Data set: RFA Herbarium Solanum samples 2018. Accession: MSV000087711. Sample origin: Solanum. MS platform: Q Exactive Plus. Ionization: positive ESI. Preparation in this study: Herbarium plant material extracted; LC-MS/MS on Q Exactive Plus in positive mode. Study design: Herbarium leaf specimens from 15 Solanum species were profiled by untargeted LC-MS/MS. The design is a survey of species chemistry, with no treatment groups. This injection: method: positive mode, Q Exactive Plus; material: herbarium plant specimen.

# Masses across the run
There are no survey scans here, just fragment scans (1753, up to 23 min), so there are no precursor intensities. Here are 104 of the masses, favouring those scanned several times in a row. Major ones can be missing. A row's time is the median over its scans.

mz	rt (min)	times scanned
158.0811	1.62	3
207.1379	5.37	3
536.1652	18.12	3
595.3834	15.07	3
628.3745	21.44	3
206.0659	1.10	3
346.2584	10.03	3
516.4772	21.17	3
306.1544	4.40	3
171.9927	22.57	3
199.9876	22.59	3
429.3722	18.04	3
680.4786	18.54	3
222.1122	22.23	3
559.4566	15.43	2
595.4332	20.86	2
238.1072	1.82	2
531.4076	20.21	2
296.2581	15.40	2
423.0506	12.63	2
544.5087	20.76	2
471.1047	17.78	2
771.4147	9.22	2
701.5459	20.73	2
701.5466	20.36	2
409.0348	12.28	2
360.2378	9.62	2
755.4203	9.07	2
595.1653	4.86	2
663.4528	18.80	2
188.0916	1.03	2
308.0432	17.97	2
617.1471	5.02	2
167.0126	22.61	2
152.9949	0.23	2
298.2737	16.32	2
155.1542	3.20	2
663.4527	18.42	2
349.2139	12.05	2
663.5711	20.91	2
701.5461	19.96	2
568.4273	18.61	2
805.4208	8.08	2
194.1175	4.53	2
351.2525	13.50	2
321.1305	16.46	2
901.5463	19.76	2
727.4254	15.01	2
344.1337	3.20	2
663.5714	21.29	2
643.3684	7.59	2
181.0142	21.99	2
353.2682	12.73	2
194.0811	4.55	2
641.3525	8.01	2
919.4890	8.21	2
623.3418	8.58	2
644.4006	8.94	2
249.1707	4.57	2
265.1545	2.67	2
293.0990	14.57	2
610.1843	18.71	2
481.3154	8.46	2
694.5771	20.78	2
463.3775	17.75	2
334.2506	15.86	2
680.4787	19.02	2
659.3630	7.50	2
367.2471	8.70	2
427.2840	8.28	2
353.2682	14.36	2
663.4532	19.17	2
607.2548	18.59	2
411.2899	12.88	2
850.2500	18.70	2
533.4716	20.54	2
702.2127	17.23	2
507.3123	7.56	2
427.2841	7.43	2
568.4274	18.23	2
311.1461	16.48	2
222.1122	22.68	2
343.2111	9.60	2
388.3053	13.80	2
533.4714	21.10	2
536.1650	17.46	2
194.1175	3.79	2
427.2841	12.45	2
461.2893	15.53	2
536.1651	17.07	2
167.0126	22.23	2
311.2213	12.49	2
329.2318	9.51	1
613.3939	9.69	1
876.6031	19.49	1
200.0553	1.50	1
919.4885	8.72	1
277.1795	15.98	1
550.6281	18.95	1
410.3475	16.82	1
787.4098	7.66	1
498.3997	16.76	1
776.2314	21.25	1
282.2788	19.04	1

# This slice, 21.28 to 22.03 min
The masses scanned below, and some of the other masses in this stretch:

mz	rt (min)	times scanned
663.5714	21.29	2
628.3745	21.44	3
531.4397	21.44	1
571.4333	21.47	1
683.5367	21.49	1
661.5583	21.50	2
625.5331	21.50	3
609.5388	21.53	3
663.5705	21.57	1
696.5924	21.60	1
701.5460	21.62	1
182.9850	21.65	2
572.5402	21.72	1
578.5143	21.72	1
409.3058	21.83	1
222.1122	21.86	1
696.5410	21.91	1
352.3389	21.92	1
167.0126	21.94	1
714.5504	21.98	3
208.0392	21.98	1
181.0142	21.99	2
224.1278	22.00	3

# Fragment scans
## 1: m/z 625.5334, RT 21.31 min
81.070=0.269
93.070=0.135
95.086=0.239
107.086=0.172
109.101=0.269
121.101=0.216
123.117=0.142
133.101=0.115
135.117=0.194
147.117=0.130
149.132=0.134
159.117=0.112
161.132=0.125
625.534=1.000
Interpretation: Best ion formula, uncertain: C45H69O+. Estimated probability 0.58.
Assigned peaks:
m/z 81.070 C6H9+
m/z 93.070 C7H9+
m/z 95.086 C7H11+
m/z 107.086 C8H11+
m/z 109.101 C8H13+
m/z 121.101 C9H13+
m/z 123.117 C9H15+
m/z 133.101 C10H13+
m/z 135.117 C10H15+
m/z 147.117 C11H15+
m/z 149.132 C11H17+
m/z 159.117 C12H15+
m/z 161.132 C12H17+
m/z 625.534 C45H69O+ precursor

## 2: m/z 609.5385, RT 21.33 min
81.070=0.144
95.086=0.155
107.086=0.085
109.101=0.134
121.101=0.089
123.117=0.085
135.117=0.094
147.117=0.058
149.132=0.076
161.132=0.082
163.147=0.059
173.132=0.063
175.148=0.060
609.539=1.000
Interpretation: Candidate ion formulas, none certain: C45H69+ 0.64. If C45H69+: fragments: 175.148 C13H19+, 173.132 C13H17+, 163.147 C12H19+, 161.132 C12H17+, 149.132 C11H17+, 147.117 C11H15+, 135.117 C10H15+, 123.117 C9H15+, 121.101 C9H13+, 109.101 C8H13+, 107.086 C8H11+, 95.086 C7H11+, 81.070 C6H9+.

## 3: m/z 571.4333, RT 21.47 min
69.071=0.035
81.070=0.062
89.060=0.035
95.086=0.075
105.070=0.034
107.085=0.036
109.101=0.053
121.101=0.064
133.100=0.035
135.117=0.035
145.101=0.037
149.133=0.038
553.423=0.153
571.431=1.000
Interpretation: Best ion formula, uncertain: C34H60NaO5+. Estimated probability 0.55.
Assigned peaks:
m/z 69.071 C5H9+
m/z 81.070 C6H9+
m/z 95.086 C7H11+
m/z 105.070 C8H9+
m/z 107.085 C8H11+
m/z 109.101 C8H13+
m/z 121.101 C9H13+
m/z 133.100 C10H13+
m/z 135.117 C10H15+
m/z 145.101 C11H13+
m/z 149.133 C11H17+
m/z 553.423 C34H58NaO4+ (H2O lost)
m/z 571.431 C34H60NaO5+ precursor

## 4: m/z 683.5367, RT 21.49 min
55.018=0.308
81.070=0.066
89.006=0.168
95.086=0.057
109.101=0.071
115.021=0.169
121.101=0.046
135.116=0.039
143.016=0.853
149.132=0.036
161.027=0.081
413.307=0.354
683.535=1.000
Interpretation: Low-mass fragments fit 121.101 C9H13+, 109.101 C8H13+, 95.086 C7H11+.

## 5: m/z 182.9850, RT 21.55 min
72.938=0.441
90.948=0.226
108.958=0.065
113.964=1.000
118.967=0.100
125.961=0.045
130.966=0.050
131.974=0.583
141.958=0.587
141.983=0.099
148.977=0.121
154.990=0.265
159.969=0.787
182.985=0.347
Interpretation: Likely inorganic or metal-containing ion. Estimated probability 0.80.

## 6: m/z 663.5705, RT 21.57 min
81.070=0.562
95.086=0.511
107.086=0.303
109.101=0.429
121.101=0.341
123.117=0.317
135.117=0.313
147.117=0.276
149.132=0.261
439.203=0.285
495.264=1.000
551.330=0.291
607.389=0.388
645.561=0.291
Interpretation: Best ion formula, uncertain: C45H75O3+. Estimated probability 0.59.
Assigned peaks:
m/z 81.070 C6H9+
m/z 95.086 C7H11+
m/z 107.086 C8H11+
m/z 109.101 C8H13+
m/z 121.101 C9H13+
m/z 123.117 C9H15+
m/z 135.117 C10H15+
m/z 147.117 C11H15+
m/z 149.132 C11H17+
m/z 645.561 C45H73O2+ (H2O lost)

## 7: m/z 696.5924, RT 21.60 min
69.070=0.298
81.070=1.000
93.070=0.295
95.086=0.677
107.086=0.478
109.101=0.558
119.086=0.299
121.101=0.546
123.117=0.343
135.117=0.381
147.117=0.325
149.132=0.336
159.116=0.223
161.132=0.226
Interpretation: Candidate ion formulas, none certain: C45H78NO4+ 0.84. Top candidate: [M+NH4]+ of C45H74O4. If C45H78NO4+: fragment formulas: 161.132 C12H17+, 159.116 C12H15+, 149.132 C11H17+, 147.117 C11H15+, 135.117 C10H15+, 123.117 C9H15+, 121.101 C9H13+, 119.086 C9H11+, 109.101 C8H13+, 107.086 C8H11+, 95.086 C7H11+, 93.070 C7H9+, 81.070 C6H9+, 69.070 C5H9+.

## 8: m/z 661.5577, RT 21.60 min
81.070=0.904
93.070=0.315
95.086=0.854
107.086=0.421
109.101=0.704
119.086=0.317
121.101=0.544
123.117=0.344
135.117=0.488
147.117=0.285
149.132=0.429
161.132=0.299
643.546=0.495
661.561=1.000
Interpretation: Low-mass fragments fit 161.132 C12H17+, 149.132 C11H17+, 147.117 C11H15+, 135.117 C10H15+, 123.117 C9H15+, 121.101 C9H13+, 119.086 C9H11+, 109.101 C8H13+, 107.086 C8H11+, 95.086 C7H11+, 93.070 C7H9+, 81.070 C6H9+.

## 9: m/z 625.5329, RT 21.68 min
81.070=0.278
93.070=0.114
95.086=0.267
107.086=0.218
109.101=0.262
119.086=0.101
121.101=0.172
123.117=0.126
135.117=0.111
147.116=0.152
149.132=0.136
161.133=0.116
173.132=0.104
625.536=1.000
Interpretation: Best ion formula, uncertain: C45H69O+. Estimated probability 0.58.
Assigned peaks:
m/z 81.070 C6H9+
m/z 93.070 C7H9+
m/z 95.086 C7H11+
m/z 107.086 C8H11+
m/z 109.101 C8H13+
m/z 119.086 C9H11+
m/z 121.101 C9H13+
m/z 123.117 C9H15+
m/z 135.117 C10H15+
m/z 147.116 C11H15+
m/z 149.132 C11H17+
m/z 161.133 C12H17+
m/z 173.132 C13H17+
m/z 625.536 C45H69O+ precursor

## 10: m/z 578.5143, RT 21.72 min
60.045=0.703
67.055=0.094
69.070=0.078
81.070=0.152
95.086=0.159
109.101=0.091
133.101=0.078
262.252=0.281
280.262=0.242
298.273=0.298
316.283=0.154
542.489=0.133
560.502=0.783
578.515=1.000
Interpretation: C36H68NO4+; most likely C36H67NO4 as [M+H]+. No structure assigned. Estimated probability 0.76.
Assigned peaks:
m/z 60.045 C2H6NO+
m/z 67.055 C5H7+
m/z 69.070 C5H9+
m/z 81.070 C6H9+
m/z 95.086 C7H11+
m/z 109.101 C8H13+
m/z 133.101 C10H13+
m/z 262.252 C18H32N+
m/z 280.262 C18H34NO+
m/z 316.283 C18H38NO3+
m/z 560.502 C36H66NO3+ (H2O lost)
m/z 578.515 C36H68NO4+ precursor

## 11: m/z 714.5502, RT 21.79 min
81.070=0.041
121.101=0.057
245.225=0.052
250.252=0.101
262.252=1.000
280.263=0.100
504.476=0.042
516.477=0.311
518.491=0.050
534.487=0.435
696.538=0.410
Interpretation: C40H76NO9+; most likely C40H75NO9 as [M+H]+. No structure assigned. Estimated probability 0.96. Class: Sphingolipids.
Assigned peaks:
m/z 81.070 C6H9+
m/z 121.101 C9H13+
m/z 245.225 C18H29+
m/z 250.252 C17H32N+
m/z 262.252 C18H32N+
m/z 280.263 C18H34NO+
m/z 504.476 C33H62NO2+
m/z 516.477 C34H62NO2+
m/z 534.487 C34H64NO3+
m/z 696.538 C40H74NO8+ (H2O lost)

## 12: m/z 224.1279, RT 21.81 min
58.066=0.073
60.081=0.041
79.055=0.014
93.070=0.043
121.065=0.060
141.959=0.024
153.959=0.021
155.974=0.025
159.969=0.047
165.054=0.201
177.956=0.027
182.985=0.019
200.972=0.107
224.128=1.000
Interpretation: Best ion formula, uncertain: C12H18NO3+. Estimated probability 0.66.
Assigned peaks:
m/z 58.066 C3H8N+
m/z 60.081 C3H10N+
m/z 79.055 C6H7+
m/z 93.070 C7H9+
m/z 121.065 C8H9O+
m/z 165.054 C9H9O3+ (C3H9N lost)
m/z 224.128 C12H18NO3+ precursor

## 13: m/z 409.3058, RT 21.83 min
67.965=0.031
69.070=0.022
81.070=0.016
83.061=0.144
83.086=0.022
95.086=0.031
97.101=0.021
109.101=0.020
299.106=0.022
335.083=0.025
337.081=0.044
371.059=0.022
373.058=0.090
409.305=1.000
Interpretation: Low-mass fragments fit 109.101 C8H13+, 97.101 C7H13+, 95.086 C7H11+, 83.086 C6H11+, 83.061 C4H7N2+, 81.070 C6H9+, 69.070 C5H9+.

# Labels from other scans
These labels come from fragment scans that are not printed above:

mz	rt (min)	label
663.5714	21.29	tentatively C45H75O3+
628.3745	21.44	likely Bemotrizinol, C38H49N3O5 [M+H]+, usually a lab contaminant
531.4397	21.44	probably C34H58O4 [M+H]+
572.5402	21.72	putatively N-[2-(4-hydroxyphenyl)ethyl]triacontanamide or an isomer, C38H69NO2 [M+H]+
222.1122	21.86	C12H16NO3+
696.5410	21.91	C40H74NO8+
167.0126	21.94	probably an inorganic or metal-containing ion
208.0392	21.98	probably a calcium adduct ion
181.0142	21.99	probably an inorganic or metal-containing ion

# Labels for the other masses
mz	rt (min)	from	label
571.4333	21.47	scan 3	tentatively C34H60NaO5+
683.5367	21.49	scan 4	unlabelled
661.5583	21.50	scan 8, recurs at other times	unlabelled (perhaps background, or a peak's tail)
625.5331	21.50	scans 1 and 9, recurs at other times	tentatively C45H69O+ (perhaps background, or a peak's tail)
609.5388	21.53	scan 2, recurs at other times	unlabelled (perhaps background, or a peak's tail)
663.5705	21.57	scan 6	tentatively C45H75O3+
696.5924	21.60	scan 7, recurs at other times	unlabelled (perhaps background, or a peak's tail)
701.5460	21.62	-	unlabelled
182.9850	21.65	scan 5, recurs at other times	probably an inorganic or metal-containing ion (perhaps background, or a peak's tail)
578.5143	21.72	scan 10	probably C36H67NO4 [M+H]+
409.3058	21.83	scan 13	unlabelled
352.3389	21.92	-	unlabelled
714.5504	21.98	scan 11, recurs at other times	probably C40H75NO9 [M+H]+ (perhaps background, or a peak's tail)
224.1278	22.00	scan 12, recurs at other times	tentatively C12H18NO3+ (perhaps background, or a peak's tail)